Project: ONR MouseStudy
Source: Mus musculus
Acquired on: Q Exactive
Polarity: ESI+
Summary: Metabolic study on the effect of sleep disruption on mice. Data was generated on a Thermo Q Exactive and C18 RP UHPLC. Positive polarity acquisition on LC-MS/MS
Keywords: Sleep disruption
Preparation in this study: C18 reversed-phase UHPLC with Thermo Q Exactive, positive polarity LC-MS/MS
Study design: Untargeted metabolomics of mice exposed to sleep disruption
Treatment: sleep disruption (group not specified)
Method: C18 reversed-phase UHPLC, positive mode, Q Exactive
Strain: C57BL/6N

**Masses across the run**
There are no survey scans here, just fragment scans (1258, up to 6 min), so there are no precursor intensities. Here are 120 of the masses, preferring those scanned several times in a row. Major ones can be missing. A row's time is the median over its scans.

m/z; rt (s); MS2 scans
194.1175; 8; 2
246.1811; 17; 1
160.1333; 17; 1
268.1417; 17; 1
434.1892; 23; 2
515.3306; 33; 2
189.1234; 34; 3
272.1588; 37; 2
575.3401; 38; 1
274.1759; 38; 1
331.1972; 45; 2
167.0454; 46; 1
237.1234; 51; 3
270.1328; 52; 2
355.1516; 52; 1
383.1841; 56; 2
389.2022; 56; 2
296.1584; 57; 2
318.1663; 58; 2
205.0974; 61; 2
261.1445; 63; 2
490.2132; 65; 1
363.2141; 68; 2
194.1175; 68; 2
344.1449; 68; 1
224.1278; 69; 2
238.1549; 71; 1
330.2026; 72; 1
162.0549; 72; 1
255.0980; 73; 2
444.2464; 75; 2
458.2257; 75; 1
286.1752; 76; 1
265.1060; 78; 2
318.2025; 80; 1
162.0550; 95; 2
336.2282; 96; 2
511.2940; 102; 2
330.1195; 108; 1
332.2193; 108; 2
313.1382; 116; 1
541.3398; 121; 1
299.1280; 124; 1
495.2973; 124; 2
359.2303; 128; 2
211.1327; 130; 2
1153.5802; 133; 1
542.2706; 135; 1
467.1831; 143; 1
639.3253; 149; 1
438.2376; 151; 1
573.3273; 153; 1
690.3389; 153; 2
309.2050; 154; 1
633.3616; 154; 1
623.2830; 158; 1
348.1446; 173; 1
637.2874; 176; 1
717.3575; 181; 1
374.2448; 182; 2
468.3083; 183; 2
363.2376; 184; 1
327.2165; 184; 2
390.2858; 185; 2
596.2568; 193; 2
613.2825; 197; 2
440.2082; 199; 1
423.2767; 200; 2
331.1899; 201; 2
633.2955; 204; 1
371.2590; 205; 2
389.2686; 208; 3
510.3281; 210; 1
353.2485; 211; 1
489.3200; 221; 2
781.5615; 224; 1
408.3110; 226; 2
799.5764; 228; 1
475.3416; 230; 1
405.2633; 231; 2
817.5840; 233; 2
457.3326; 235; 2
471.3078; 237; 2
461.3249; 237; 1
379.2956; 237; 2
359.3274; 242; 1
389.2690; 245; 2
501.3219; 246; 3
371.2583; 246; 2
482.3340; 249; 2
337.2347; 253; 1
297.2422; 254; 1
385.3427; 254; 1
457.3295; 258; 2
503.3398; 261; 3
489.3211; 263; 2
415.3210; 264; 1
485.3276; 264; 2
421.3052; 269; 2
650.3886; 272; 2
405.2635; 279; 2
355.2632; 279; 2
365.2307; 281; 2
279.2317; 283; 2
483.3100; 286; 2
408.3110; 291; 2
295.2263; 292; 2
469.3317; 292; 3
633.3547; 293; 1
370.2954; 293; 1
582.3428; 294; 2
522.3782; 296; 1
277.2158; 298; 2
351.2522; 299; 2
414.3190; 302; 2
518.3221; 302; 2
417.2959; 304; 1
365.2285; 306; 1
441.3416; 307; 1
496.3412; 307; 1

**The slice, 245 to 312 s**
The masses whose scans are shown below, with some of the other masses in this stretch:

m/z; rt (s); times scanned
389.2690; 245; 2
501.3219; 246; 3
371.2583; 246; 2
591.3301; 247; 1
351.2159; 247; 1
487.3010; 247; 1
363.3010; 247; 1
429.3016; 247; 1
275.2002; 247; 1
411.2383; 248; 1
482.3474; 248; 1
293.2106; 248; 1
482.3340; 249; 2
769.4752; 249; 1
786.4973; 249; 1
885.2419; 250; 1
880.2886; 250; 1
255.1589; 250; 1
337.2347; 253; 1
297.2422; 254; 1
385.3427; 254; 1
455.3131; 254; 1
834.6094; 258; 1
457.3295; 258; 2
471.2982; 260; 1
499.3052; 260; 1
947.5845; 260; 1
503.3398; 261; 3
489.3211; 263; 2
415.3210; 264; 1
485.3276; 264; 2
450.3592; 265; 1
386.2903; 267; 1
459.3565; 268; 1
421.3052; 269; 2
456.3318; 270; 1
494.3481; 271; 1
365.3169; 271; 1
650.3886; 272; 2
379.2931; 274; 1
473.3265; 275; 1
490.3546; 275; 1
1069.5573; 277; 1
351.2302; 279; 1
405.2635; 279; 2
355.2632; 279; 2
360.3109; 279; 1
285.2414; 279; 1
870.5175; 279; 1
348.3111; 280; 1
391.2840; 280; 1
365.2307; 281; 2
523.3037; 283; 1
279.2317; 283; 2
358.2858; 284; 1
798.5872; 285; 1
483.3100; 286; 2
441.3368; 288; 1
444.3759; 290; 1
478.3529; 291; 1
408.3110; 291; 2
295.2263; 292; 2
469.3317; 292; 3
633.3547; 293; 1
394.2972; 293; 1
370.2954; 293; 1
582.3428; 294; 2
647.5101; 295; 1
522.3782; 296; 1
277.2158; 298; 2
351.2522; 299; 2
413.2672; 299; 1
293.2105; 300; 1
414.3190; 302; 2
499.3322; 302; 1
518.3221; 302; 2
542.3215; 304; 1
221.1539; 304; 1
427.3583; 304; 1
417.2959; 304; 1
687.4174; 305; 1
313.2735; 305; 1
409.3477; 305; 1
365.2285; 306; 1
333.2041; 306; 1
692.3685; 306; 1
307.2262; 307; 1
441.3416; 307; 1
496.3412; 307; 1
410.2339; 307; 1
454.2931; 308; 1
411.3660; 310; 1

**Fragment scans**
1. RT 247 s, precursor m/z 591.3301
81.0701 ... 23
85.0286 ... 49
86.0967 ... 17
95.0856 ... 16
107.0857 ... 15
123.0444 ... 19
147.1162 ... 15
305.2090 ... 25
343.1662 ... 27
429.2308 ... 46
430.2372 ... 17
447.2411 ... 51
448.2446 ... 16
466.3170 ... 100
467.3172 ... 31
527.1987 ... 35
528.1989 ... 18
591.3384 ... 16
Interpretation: By mass alone: 147.1162 C11H15+, 123.0444 C7H7O2+, 107.0857 C8H11+, 95.0856 C7H11+, 86.0967 C5H12N+, 85.0286 C4H5O2+, 81.0701 C6H9+.

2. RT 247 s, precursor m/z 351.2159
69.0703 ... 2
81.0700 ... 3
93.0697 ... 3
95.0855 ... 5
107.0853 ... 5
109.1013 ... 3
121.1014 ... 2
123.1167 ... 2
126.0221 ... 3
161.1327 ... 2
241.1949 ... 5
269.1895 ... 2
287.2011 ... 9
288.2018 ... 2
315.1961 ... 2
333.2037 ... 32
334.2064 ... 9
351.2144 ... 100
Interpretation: Ion C20H31O5+, likely [M+H]+ of C20H30O5; structure open.

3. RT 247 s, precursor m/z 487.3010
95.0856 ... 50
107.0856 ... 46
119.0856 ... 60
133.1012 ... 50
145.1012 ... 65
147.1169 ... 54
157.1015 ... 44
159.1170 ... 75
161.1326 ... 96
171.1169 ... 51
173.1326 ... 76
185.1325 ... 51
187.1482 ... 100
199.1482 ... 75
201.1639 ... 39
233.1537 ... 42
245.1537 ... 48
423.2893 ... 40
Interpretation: Ion C27H44NaO6+, likely [M+Na]+ of C27H44O6; structure open. This ion alone may not settle the call.
Fragment ions: 95.0856 C7H11+; 107.0856 C8H11+; 119.0856 C9H11+; 133.1012 C10H13+; 145.1012 C11H13+; 147.1169 C11H15+; 157.1015 C12H13+; 159.1170 C12H15+; 161.1326 C12H17+; 171.1169 C13H15+; 173.1326 C13H17+; 185.1325 C14H17+; 187.1482 C14H19+; 199.1482 C15H19+; 201.1639 C15H21+; 233.1537 C15H21O2+; 245.1537 C16H21O2+; 423.2893 C26H40NaO3+ loss of CH2O2 + H2O

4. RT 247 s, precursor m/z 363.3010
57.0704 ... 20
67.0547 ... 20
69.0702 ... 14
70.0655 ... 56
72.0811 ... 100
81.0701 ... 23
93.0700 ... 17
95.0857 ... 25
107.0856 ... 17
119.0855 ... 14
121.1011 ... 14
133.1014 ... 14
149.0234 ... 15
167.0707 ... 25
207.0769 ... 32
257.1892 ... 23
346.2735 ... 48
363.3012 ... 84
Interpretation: Ion formula probably C22H39N2O2+.
Fragment ions: 57.0704 C4H9+; 67.0547 C5H7+; 69.0702 C5H9+; 70.0655 C4H8N+; 72.0811 C4H10N+; 81.0701 C6H9+; 93.0700 C7H9+; 95.0857 C7H11+; 107.0856 C8H11+; 119.0855 C9H11+; 121.1011 C9H13+; 133.1014 C10H13+; 346.2735 C22H36NO2+ loss of NH3; 363.3012 precursor

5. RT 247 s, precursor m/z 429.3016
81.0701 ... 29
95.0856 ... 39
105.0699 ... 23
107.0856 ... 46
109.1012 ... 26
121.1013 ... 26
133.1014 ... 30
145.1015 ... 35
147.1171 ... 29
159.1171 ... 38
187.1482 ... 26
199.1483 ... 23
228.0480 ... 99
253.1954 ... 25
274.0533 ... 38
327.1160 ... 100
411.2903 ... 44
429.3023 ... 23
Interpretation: The ion is C27H41O4+.
Fragment ions: 81.0701 C6H9+; 95.0856 C7H11+; 105.0699 C8H9+; 107.0856 C8H11+; 109.1012 C8H13+; 121.1013 C9H13+; 133.1014 C10H13+; 145.1015 C11H13+; 147.1171 C11H15+; 159.1171 C12H15+; 187.1482 C14H19+; 199.1483 C15H19+; 253.1954 C19H25+; 411.2903 C27H39O3+ loss of H2O; 429.3023 precursor

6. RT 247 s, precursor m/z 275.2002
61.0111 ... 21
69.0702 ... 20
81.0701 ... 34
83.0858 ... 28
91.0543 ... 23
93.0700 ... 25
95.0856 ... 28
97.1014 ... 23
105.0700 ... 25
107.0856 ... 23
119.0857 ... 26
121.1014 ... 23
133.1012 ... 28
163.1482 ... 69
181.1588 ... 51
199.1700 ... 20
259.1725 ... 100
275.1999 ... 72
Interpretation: The ion is C18H27O2+.
Fragment ions: 69.0702 C5H9+; 81.0701 C6H9+; 83.0858 C6H11+; 91.0543 C7H7+; 93.0700 C7H9+; 95.0856 C7H11+; 97.1014 C7H13+; 105.0700 C8H9+; 107.0856 C8H11+; 119.0857 C9H11+; 121.1014 C9H13+; 133.1012 C10H13+; 163.1482 C12H19+; 181.1588 C12H21O+ loss of C6H6O; 199.1700 C12H23O2+ loss of C6H4; 275.1999 precursor

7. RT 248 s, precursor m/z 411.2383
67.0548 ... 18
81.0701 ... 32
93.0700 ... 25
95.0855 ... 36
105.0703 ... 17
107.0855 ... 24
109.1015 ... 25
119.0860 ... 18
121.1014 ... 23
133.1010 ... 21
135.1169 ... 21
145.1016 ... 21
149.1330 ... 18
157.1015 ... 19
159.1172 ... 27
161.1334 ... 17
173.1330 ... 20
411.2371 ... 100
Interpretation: Ion formula probably C22H35O7+.
Fragment ions: 67.0548 C5H7+; 81.0701 C6H9+; 93.0700 C7H9+; 95.0855 C7H11+; 105.0703 C8H9+; 107.0855 C8H11+; 109.1015 C8H13+; 119.0860 C9H11+; 121.1014 C9H13+; 133.1010 C10H13+; 135.1169 C10H15+; 145.1016 C11H13+; 149.1330 C11H17+; 157.1015 C12H13+; 159.1172 C12H15+; 161.1334 C12H17+; 173.1330 C13H17+; 411.2371 precursor

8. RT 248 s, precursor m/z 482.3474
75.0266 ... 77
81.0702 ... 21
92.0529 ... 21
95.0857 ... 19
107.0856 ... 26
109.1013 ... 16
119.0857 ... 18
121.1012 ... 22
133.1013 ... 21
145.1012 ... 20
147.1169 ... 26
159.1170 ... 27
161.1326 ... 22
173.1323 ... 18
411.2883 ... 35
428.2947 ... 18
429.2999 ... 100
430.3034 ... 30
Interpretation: Comes out with scan 3, and together they fit one molecule, C27H44O6, as [M+Na]+ there and [M+NH4]+ here. That would make the ion C27H48NO6+.
Fragment ions: 81.0702 C6H9+; 95.0857 C7H11+; 107.0856 C8H11+; 109.1013 C8H13+; 119.0857 C9H11+; 121.1012 C9H13+; 133.1013 C10H13+; 145.1012 C11H13+; 147.1169 C11H15+; 159.1170 C12H15+; 161.1326 C12H17+; 173.1323 C13H17+; 411.2883 C27H39O3+; 428.2947 C27H40O4+•; 429.2999 C27H41O4+ loss of 2 H2O + NH3

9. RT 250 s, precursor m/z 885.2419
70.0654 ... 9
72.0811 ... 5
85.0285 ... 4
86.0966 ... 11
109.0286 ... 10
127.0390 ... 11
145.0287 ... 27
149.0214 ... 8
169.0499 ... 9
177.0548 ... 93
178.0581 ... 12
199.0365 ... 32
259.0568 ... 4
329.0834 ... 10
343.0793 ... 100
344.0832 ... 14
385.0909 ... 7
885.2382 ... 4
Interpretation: By mass alone: 86.0966 C5H12N+, 70.0654 C4H8N+.

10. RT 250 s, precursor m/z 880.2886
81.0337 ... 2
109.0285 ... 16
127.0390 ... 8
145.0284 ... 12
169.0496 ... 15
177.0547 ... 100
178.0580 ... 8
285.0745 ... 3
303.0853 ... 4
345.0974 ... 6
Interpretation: [M+NH4]+ of C40H46O21; a weak lead is COc1cc(C=CC(=O)OCC2OC(COC(C)=O)(OC3OC(COC(C)=O)C(O)C(OC(C)=O)C3OC(C)=O)C(OC(=O)C=Cc3ccc(O)c(OC)c3)C2O)ccc1O or something close to it. Class: Carboxylic acids and derivatives.
Fragment ions: 109.0285 C6H5O2+; 127.0390 C6H7O3+; 145.0284 C9H5O2+; 169.0496 C8H9O4+; 177.0547 C10H9O3+; 303.0853 C16H15O6+; 345.0974 C18H17O7+

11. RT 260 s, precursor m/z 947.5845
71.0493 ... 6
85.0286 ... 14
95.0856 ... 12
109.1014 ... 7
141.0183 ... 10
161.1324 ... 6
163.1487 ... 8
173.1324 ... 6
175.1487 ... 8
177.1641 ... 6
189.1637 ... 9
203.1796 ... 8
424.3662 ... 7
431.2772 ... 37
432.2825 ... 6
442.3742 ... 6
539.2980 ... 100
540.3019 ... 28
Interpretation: By mass alone: 173.1324 C13H17+, 163.1487 C12H19+, 161.1324 C12H17+, 109.1014 C8H13+, 95.0856 C7H11+, 85.0286 C4H5O2+.

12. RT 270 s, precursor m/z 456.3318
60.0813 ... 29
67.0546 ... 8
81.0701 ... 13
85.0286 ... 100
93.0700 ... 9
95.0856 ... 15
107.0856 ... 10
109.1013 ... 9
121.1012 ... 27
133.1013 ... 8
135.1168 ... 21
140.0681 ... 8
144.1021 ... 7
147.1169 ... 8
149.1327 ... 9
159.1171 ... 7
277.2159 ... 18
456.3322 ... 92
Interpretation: acylcarnitine; CAR 18:2;O2; C25H45NO6; [M+H]+. Only the carbons, unsaturation and extra oxygens of the chain are known.
Fragment ions: 60.0813 C3H10N+; 67.0546 C5H7+; 81.0701 C6H9+; 85.0286 C4H5O2+; 93.0700 C7H9+; 95.0856 C7H11+; 107.0856 C8H11+; 109.1013 C8H13+; 121.1012 C9H13+; 133.1013 C10H13+; 135.1168 C10H15+; 144.1021 C7H14NO2+; 147.1169 C11H15+; 149.1327 C11H17+; 159.1171 C12H15+; 277.2159 C18H29O2+; 456.3322 precursor

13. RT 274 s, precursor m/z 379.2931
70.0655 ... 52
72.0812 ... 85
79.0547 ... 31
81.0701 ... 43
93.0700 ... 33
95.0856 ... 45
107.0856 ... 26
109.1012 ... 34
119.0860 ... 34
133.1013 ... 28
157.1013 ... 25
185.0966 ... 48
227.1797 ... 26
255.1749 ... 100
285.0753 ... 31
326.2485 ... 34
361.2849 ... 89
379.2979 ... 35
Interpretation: Ion C22H39N2O3+, likely [M+H]+ of C22H38N2O3; structure open.
Fragment ions: 70.0655 C4H8N+; 72.0812 C4H10N+; 79.0547 C6H7+; 81.0701 C6H9+; 93.0700 C7H9+; 95.0856 C7H11+; 107.0856 C8H11+; 109.1012 C8H13+; 119.0860 C9H11+; 133.1013 C10H13+; 157.1013 C12H13+; 185.0966 C13H13O+; 326.2485 C22H32NO+ loss of 2 H2O + NH3; 361.2849 C22H37N2O2+ loss of H2O; 379.2979 precursor

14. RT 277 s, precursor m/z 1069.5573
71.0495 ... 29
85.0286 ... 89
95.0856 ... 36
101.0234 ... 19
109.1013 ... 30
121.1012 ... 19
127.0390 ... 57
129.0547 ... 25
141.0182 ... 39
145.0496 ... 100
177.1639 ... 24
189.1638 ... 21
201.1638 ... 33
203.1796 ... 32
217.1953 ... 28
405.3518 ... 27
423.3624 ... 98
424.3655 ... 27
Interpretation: Likely Soyasaponin bg, CC1=C(O)C(=O)CC(OC2CC(C)(C)CC3C4=CCC5C6(C)CCC(OC7OC(C(=O)O)C(O)C(O)C7OC7OC(CO)C(O)C(O)C7OC7OC(C)C(O)C(O)C7O)C(C)(CO)C6CCC5(C)C4(C)CCC23C)O1 or a close isomer (C54H84O21, [M+H]+).
Fragment ions: 71.0495 C4H7O+; 85.0286 C4H5O2+; 95.0856 C7H11+; 101.0234 C4H5O3+; 109.1013 C8H13+; 121.1012 C9H13+; 127.0390 C6H7O3+; 129.0547 C6H9O3+; 141.0182 C6H5O4+; 145.0496 C6H9O4+; 177.1639 C13H21+; 189.1638 C14H21+; 201.1638 C15H21+; 203.1796 C15H23+; 217.1953 C16H25+; 405.3518 C30H45+; 423.3624 C30H47O+
Possible structures (probability): 0.21 Soyasaponin bg, CC1=C(O)C(=O)CC(OC2CC(C)(C)CC3C4=CCC5C6(C)CCC(OC7OC(C(=O)O)C(O)C(O)C7OC7OC(CO)C(O)C(O)C7OC7OC(C)C(O)C(O)C7O)C(C)(CO)C6CCC5(C)C4(C)CCC23C)O1 as [M+H]+; 0.03 Primulic acid, CC1OC(OC2C(OC3CCC4(C)C(CCC5(C)C4CC=C4C6CC(C)(C)CCC6(CO)C(O)CC45C)C3(C)C)OC(C(=O)O)C(OC3OC(COC4OC(CO)C(O)C(O)C4O)C(O)C(O)C3O)C2O)C(O)C(O)C1O as [M+H-2H2O]+; 0.76 other

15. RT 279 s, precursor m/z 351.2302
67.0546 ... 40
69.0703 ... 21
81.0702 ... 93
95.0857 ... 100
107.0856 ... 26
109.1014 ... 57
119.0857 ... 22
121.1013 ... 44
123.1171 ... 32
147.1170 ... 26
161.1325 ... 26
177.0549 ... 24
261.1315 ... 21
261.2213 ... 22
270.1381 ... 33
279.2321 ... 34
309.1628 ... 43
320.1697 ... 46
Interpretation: Ion formula probably C24H31O2+. Possibly formed in the source.
Fragment ions: 67.0546 C5H7+; 69.0703 C5H9+; 81.0702 C6H9+; 95.0857 C7H11+; 107.0856 C8H11+; 109.1014 C8H13+; 119.0857 C9H11+; 121.1013 C9H13+; 123.1171 C9H15+; 147.1170 C11H15+; 161.1325 C12H17+

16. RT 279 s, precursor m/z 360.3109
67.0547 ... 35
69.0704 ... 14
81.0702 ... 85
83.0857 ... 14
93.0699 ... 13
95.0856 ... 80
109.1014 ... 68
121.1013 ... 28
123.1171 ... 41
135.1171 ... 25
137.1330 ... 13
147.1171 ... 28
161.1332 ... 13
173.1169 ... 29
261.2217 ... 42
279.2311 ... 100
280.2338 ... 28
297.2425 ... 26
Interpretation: Ion C20H42NO4+, likely [M+NH4]+ of C20H38O4; structure open.
Fragment ions: 67.0547 C5H7+; 69.0704 C5H9+; 81.0702 C6H9+; 83.0857 C6H11+; 93.0699 C7H9+; 95.0856 C7H11+; 109.1014 C8H13+; 121.1013 C9H13+; 123.1171 C9H15+; 135.1171 C10H15+; 137.1330 C10H17+; 147.1171 C11H15+; 161.1332 C12H17+; 173.1169 C9H17O3+; 261.2217 C18H29O+; 279.2311 C18H31O2+; 297.2425 C18H33O3+

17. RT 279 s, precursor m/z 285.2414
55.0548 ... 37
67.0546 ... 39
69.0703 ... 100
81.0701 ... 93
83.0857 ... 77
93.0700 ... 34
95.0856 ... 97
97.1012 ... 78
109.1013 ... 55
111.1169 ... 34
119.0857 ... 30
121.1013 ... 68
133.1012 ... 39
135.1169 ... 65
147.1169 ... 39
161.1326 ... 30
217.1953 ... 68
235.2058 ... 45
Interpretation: The ion is C17H33O3+. Class: Fatty Acyls.
Fragment ions: 55.0548 C4H7+; 67.0546 C5H7+; 69.0703 C5H9+; 81.0701 C6H9+; 83.0857 C6H11+; 93.0700 C7H9+; 95.0856 C7H11+; 97.1012 C7H13+; 109.1013 C8H13+; 111.1169 C8H15+; 119.0857 C9H11+; 121.1013 C9H13+; 133.1012 C10H13+; 135.1169 C10H15+; 147.1169 C11H15+; 217.1953 C16H25+; 235.2058 C16H27O+

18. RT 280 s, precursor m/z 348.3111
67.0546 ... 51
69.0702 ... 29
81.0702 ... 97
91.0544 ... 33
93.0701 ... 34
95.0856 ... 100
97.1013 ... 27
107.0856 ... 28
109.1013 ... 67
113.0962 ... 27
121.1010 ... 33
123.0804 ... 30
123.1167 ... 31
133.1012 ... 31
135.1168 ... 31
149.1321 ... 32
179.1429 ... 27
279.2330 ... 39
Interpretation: Ion formula probably C19H42NO4+.
Fragment ions: 67.0546 C5H7+; 69.0702 C5H9+; 81.0702 C6H9+; 91.0544 C7H7+; 93.0701 C7H9+; 95.0856 C7H11+; 97.1013 C7H13+; 107.0856 C8H11+; 109.1013 C8H13+; 113.0962 C7H13O+; 121.1010 C9H13+; 123.0804 C8H11O+; 123.1167 C9H15+; 133.1012 C10H13+; 135.1168 C10H15+; 149.1321 C11H17+; 179.1429 C12H19O+

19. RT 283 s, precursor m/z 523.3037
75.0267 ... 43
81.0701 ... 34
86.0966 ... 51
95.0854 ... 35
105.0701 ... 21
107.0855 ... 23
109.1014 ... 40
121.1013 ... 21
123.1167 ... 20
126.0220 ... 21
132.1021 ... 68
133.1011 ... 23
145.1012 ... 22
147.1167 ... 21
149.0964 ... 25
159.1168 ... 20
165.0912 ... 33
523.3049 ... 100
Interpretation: By mass alone: 159.1168 C12H15+, 149.0964 C10H13O+, 147.1167 C11H15+, 145.1012 C11H13+, 133.1011 C10H13+, 123.1167 C9H15+, 121.1013 C9H13+, 109.1014 C8H13+, 107.0855 C8H11+, 105.0701 C8H9+, 95.0854 C7H11+, 86.0966 C5H12N+, 81.0701 C6H9+.

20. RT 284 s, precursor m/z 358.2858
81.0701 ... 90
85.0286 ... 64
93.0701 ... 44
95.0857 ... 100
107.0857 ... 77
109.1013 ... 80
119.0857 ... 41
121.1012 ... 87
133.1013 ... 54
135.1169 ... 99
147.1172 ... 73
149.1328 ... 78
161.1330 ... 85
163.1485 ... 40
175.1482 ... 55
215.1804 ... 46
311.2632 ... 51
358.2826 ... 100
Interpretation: Tentative formulas, best first: C22H36N3O+ 0.13. By mass alone: 163.1485 C12H19+, 161.1330 C12H17+, 149.1328 C11H17+, 147.1172 C11H15+, 135.1169 C10H15+, 133.1013 C10H13+, 121.1012 C9H13+, 119.0857 C9H11+, 109.1013 C8H13+, 107.0857 C8H11+, 95.0857 C7H11+, 93.0701 C7H9+, 85.0286 C4H5O2+, 81.0701 C6H9+.

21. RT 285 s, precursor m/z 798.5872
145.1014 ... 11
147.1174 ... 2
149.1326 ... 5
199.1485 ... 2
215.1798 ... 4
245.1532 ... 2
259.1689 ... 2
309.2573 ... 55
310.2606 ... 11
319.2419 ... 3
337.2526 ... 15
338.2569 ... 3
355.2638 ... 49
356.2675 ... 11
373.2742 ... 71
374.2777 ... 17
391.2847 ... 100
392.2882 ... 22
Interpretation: Likely 12-Ketolithocholic acid, CC(CCC(=O)O)C1CCC2C3CCC4CC(O)CCC4(C)C3CC(=O)C12C or a close isomer (C24H38O4, [2M+NH4]+). Class: Steroids and steroid derivatives. This ion alone may not settle the call.
Fragment ions: 145.1014 C11H13+; 149.1326 C11H17+; 309.2573 C23H33+; 337.2526 C24H33O+; 355.2638 C24H35O2+; 373.2742 C24H37O3+; 391.2847 C24H39O4+

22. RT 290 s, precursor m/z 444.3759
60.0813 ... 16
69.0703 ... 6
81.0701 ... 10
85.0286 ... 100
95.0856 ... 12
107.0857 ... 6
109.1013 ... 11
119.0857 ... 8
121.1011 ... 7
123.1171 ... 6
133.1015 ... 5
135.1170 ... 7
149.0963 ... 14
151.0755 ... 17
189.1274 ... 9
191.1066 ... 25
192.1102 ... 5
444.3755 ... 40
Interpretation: By mass alone: 135.1170 C10H15+, 123.1171 C9H15+, 121.1011 C9H13+, 119.0857 C9H11+, 109.1013 C8H13+, 107.0857 C8H11+, 95.0856 C7H11+, 85.0286 C4H5O2+, 81.0701 C6H9+, 69.0703 C5H9+, 60.0813 C3H10N+.

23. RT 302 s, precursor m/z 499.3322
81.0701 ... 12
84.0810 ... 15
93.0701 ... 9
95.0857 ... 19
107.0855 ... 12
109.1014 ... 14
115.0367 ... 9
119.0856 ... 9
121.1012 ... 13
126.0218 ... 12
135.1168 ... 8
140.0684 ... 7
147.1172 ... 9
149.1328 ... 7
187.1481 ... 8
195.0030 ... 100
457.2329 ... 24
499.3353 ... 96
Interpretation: By mass alone: 149.1328 C11H17+, 147.1172 C11H15+, 135.1168 C10H15+, 121.1012 C9H13+, 119.0856 C9H11+, 109.1014 C8H13+, 107.0855 C8H11+, 95.0857 C7H11+, 93.0701 C7H9+, 84.0810 C5H10N+, 81.0701 C6H9+.

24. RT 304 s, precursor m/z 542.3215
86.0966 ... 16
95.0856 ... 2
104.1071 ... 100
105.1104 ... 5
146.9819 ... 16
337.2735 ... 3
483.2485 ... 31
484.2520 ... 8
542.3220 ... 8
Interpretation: Ion C26H50NNaO7P+, likely [M+Na]+ of C26H50NO7P; structure open. Class: Glycerophospholipids.
Fragment ions: 86.0966 C5H12N+; 104.1071 C5H14NO+; 146.9819 C2H5NaO4P+; 483.2485 C23H41NaO7P+ loss of C3H9N; 542.3220 precursor

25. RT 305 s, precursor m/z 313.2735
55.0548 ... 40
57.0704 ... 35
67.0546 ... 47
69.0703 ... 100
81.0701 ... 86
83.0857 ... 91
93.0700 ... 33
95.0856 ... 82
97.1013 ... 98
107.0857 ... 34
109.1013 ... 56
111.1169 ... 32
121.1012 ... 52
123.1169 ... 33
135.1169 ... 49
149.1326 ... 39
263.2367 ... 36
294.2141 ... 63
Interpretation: Tentatively the lipid FA 18:1;O methyl ester (C19H36O3, [M+H]+).
Fragment ions: 55.0548 C4H7+; 57.0704 C4H9+; 67.0546 C5H7+; 69.0703 C5H9+; 81.0701 C6H9+; 83.0857 C6H11+; 93.0700 C7H9+; 95.0856 C7H11+; 97.1013 C7H13+; 107.0857 C8H11+; 109.1013 C8H13+; 111.1169 C8H15+; 121.1012 C9H13+; 123.1169 C9H15+; 135.1169 C10H15+; 149.1326 C11H17+; 263.2367 C18H31O+

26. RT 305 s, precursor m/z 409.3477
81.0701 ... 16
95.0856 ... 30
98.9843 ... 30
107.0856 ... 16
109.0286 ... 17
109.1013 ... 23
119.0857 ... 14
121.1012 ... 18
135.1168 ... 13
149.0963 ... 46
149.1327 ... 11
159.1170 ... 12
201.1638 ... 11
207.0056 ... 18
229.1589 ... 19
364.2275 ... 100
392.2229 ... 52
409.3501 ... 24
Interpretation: Ion formula probably C29H45O+. A better scan would help confirm this.
Fragment ions: 81.0701 C6H9+; 95.0856 C7H11+; 107.0856 C8H11+; 109.1013 C8H13+; 119.0857 C9H11+; 121.1012 C9H13+; 135.1168 C10H15+; 149.0963 C10H13O+; 149.1327 C11H17+; 159.1170 C12H15+; 201.1638 C15H21+; 229.1589 C16H21O+; 409.3501 precursor

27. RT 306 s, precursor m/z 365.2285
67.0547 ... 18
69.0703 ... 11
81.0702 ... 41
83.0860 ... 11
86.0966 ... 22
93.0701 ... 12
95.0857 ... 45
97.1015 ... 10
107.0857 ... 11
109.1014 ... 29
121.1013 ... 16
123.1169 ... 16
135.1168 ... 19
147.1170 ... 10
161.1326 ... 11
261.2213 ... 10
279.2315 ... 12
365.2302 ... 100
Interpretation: By mass alone: 161.1326 C12H17+, 147.1170 C11H15+, 135.1168 C10H15+, 123.1169 C9H15+, 121.1013 C9H13+, 109.1014 C8H13+, 107.0857 C8H11+, 97.1015 C7H13+, 95.0857 C7H11+, 93.0701 C7H9+, 86.0966 C5H12N+, 83.0860 C6H11+, 81.0702 C6H9+, 69.0703 C5H9+, 67.0547 C5H7+.

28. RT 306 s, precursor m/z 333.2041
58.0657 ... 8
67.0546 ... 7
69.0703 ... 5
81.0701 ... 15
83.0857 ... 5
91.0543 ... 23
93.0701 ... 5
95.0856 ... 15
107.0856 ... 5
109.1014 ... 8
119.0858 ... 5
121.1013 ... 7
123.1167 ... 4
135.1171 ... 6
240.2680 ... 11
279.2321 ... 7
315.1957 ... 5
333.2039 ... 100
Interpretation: Ion C18H30NaO4+, likely [M+Na]+ of C18H30O4; structure open.
Fragment ions: 67.0546 C5H7+; 69.0703 C5H9+; 81.0701 C6H9+; 83.0857 C6H11+; 91.0543 C7H7+; 93.0701 C7H9+; 95.0856 C7H11+; 107.0856 C8H11+; 109.1014 C8H13+; 119.0858 C9H11+; 121.1013 C9H13+; 123.1167 C9H15+; 135.1171 C10H15+; 333.2039 precursor

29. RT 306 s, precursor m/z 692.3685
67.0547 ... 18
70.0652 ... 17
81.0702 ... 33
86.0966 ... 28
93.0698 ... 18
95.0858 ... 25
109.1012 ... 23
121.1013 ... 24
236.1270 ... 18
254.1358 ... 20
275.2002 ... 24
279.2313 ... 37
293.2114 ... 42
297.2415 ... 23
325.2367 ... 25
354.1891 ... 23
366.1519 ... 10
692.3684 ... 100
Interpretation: Ion formula probably C33H55N3NaO11+. A better scan would help confirm this.
Fragment ions: 67.0547 C5H7+; 70.0652 C4H8N+; 81.0702 C6H9+; 86.0966 C5H12N+; 93.0698 C7H9+; 95.0858 C7H11+; 109.1012 C8H13+; 121.1013 C9H13+; 275.2002 C18H27O2+; 293.2114 C18H29O3+; 692.3684 precursor
Possible structures for C33H55N3O11 [M+Na]+ (probability): 0.07 CC(C)C1OC(=O)C(C(C)C)N(C)C(=O)C(C(C)C)OC(=O)C(C(C)C(=O)O)N(C)C(=O)C(C(C)C)OC(=O)C(C(C)C)N(C)C1=O (in silico); 0.04 CC(C)C1OC(=O)C(C(C)C)N(C)C(=O)C(C(C)C)OC(=O)C(C(C)C)N(C)C(=O)C(C(C)C(=O)O)OC(=O)C(C(C)C)N(C)C1=O (in silico); 0.89 other

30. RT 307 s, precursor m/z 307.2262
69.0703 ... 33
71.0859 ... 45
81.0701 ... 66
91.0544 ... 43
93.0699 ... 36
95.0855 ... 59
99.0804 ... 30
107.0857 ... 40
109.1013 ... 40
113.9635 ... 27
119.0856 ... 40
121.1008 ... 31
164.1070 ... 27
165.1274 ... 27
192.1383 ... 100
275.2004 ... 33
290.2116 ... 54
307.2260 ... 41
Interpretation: The ion is C19H31O3+.
Fragment ions: 69.0703 C5H9+; 71.0859 C5H11+; 81.0701 C6H9+; 91.0544 C7H7+; 93.0699 C7H9+; 95.0855 C7H11+; 99.0804 C6H11O+; 107.0857 C8H11+; 109.1013 C8H13+; 119.0856 C9H11+; 121.1008 C9H13+; 165.1274 C11H17O+; 275.2004 C18H27O2+ loss of CH4O; 307.2260 precursor

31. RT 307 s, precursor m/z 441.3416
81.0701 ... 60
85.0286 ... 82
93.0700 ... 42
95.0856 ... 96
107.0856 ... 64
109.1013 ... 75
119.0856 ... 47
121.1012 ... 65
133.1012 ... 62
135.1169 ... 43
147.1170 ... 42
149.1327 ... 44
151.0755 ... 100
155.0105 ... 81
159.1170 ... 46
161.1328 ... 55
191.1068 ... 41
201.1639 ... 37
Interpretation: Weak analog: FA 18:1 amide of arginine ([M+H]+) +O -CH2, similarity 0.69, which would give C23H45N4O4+. By mass alone: 161.1328 C12H17+, 159.1170 C12H15+, 149.1327 C11H17+, 147.1170 C11H15+, 135.1169 C10H15+, 133.1012 C10H13+, 121.1012 C9H13+, 119.0856 C9H11+, 109.1013 C8H13+, 107.0856 C8H11+, 95.0856 C7H11+, 93.0700 C7H9+, 85.0286 C4H5O2+, 81.0701 C6H9+.

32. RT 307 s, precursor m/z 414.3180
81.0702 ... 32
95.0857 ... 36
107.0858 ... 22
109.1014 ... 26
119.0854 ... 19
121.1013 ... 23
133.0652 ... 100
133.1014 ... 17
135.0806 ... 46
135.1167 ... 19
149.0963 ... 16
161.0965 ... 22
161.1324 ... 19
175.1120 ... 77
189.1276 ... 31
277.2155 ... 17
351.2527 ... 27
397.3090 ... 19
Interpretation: By mass alone: 161.1324 C12H17+, 135.1167 C10H15+, 133.1014 C10H13+, 121.1013 C9H13+, 119.0854 C9H11+, 109.1014 C8H13+, 107.0858 C8H11+, 95.0857 C7H11+, 81.0702 C6H9+.

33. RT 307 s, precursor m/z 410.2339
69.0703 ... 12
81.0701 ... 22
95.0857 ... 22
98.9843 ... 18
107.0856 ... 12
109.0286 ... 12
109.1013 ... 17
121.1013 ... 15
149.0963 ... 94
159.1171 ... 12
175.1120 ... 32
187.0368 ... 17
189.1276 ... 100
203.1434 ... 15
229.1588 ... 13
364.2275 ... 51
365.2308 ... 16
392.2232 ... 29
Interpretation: Ion C25H32NO4+, likely [M+H]+ of C25H31NO4; structure open.
Fragment ions: 69.0703 C5H9+; 81.0701 C6H9+; 95.0857 C7H11+; 107.0856 C8H11+; 109.0286 C6H5O2+; 109.1013 C8H13+; 121.1013 C9H13+; 149.0963 C10H13O+; 159.1171 C12H15+; 175.1120 C12H15O+; 189.1276 C13H17O+; 203.1434 C14H19O+; 229.1588 C16H21O+; 364.2275 C24H30NO2+ loss of CH2O2; 392.2232 C25H30NO3+ loss of H2O

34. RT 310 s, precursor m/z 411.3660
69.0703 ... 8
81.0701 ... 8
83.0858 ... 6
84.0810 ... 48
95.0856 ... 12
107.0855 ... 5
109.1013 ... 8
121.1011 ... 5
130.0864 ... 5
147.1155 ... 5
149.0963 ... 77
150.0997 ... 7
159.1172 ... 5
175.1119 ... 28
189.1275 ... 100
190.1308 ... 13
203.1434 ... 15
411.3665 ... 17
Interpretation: By mass alone: 109.1013 C8H13+, 95.0856 C7H11+, 84.0810 C5H10N+, 83.0858 C6H11+, 81.0701 C6H9+, 69.0703 C5H9+.

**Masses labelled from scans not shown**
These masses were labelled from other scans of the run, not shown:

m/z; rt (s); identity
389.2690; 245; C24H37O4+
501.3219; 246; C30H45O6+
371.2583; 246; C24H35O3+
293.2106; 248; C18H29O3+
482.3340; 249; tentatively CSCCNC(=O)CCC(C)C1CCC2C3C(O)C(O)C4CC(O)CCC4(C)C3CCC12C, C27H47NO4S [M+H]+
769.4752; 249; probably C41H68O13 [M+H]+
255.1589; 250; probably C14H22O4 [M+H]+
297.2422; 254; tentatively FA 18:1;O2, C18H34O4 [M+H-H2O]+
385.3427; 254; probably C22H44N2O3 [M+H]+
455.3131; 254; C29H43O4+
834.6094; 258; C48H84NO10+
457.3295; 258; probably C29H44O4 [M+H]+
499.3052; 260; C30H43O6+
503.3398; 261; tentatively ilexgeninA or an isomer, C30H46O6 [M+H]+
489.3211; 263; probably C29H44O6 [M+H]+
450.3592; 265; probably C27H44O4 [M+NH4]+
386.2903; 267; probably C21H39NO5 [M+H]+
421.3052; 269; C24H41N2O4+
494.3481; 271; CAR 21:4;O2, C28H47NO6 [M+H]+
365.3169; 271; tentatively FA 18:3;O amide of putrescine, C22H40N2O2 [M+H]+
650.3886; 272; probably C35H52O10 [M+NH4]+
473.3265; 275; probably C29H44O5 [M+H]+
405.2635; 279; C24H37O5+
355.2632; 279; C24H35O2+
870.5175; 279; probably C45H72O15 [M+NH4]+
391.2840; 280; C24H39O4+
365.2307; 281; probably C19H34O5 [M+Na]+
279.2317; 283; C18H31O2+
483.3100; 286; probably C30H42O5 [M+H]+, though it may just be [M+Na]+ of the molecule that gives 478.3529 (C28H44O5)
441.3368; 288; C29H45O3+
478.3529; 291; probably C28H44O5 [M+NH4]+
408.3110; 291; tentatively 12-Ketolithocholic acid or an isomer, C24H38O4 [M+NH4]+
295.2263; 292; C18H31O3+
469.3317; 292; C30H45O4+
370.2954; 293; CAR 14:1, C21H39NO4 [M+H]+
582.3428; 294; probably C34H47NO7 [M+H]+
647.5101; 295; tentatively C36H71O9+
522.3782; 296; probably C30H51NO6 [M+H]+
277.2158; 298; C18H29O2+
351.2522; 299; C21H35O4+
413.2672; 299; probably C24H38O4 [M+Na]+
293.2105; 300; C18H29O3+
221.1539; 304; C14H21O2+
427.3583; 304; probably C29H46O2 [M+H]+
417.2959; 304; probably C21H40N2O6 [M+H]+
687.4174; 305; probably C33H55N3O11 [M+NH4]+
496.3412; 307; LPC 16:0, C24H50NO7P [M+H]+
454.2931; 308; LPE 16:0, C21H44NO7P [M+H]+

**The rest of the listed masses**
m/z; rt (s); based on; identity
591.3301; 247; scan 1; unknown
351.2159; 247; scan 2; probably C20H30O5 [M+H]+
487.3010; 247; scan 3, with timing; probably [M+Na]+ of the molecule that gives 482.3474 (C27H44O6)
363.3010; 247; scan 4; tentatively C22H39N2O2+
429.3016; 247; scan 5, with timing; probably [M+H-2H2O]+ of the molecule that gives 482.3474 (C27H44O6)
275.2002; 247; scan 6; C18H27O2+
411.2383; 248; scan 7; tentatively C22H35O7+
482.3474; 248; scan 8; probably C27H44O6 [M+NH4]+
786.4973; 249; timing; probably [M+NH4]+ of the molecule that gives 769.4752 (C41H68O13)
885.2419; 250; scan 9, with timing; probably [M+Na]+ of the molecule that gives 880.2886 (C40H46O21)
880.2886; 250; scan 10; tentatively COc1cc(C=CC(=O)OCC2OC(COC(C)=O)(OC3OC(COC(C)=O)C(O)C(OC(C)=O)C3OC(C)=O)C(OC(=O)C=Cc3ccc(O)c(OC)c3)C2O)ccc1O or an isomer, C40H46O21 [M+NH4]+
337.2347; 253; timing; probably [M+Na]+ of the molecule that gives 297.2422 (tentatively FA 18:1;O2)
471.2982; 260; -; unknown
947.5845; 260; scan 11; unknown
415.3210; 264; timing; probably [M+H-H2O]+ of the molecule that gives 450.3592 (C27H44O4)
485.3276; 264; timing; probably [M+H-H2O]+ of the molecule that gives 503.3398 (tentatively ilexgeninA or an isomer)
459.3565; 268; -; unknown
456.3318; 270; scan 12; CAR 18:2;O2, C25H45NO6 [M+H]+
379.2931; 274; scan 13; probably C22H38N2O3 [M+H]+
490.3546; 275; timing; probably [M+NH4]+ of the molecule that gives 473.3265 (C29H44O5)
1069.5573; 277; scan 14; likely Soyasaponin bg or an isomer, C54H84O21 [M+H]+
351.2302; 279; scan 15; tentatively C24H31O2+
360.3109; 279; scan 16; probably C20H38O4 [M+NH4]+
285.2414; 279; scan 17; C17H33O3+
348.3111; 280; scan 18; tentatively C19H42NO4+
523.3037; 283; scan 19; unknown
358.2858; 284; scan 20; unknown
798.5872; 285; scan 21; likely 12-Ketolithocholic acid or an isomer, C24H38O4 [2M+NH4]+
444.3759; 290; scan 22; unknown
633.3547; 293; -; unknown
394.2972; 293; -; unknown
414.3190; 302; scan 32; unknown
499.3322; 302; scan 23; unknown
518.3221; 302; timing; probably [M+Na]+ of the molecule that gives 496.3412 (LPC 16:0)
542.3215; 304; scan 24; probably C26H50NO7P [M+Na]+
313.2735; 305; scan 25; tentatively FA 18:1;O methyl ester, C19H36O3 [M+H]+
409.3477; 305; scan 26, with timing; probably [M+H-H2O]+ of the molecule that gives 427.3583 (C29H46O2)
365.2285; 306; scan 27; unknown
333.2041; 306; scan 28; probably C18H30O4 [M+Na]+
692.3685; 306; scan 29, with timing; probably [M+Na]+ of the molecule that gives 687.4174 (C33H55N3O11)
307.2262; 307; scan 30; C19H31O3+
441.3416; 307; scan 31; unknown
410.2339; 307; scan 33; probably C25H31NO4 [M+H]+
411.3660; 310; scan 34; unknown

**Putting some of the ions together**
- At 248 s, 3 masses probably come from one molecule, C27H44O6: 482.3474 [M+NH4]+, 487.3010 [M+Na]+ and 429.3016 [M+H-2H2O]+.
- At 249 s, 2 masses probably come from one molecule, C41H68O13: 769.4752 [M+H]+ and 786.4973 [M+NH4]+.
- At 250 s, 2 masses probably come from one molecule, tentatively COc1cc(C=CC(=O)OCC2OC(COC(C)=O)(OC3OC(COC(C)=O)C(O)C(OC(C)=O)C3OC(C)=O)C(OC(=O)C=Cc3ccc(O)c(OC)c3)C2O)ccc1O or an isomer (C40H46O21): 880.2886 [M+NH4]+ and 885.2419 [M+Na]+.
- At 254 s, 2 masses probably come from one molecule, tentatively FA 18:1;O2 (C18H34O4): 297.2422 [M+H-H2O]+ and 337.2347 [M+Na]+.
- At 261 s, 2 masses probably come from one molecule, tentatively ilexgeninA or an isomer (C30H46O6): 503.3398 [M+H]+ and 485.3276 [M+H-H2O]+.
- At 265 s, 2 masses probably come from one molecule, C27H44O4: 450.3592 [M+NH4]+ and 415.3210 [M+H-H2O]+.
- At 275 s, 2 masses probably come from one molecule, C29H44O5: 473.3265 [M+H]+ and 490.3546 [M+NH4]+.
- At 304 s, 2 masses probably come from one molecule, C29H46O2: 427.3583 [M+H]+ and 409.3477 [M+H-H2O]+.
- At 305 s, 2 masses probably come from one molecule, C33H55N3O11: 687.4174 [M+NH4]+ and 692.3685 [M+Na]+.
- At 307 s, 2 masses probably come from one molecule, LPC 16:0 (C24H50NO7P): 496.3412 [M+H]+ and 518.3221 [M+Na]+.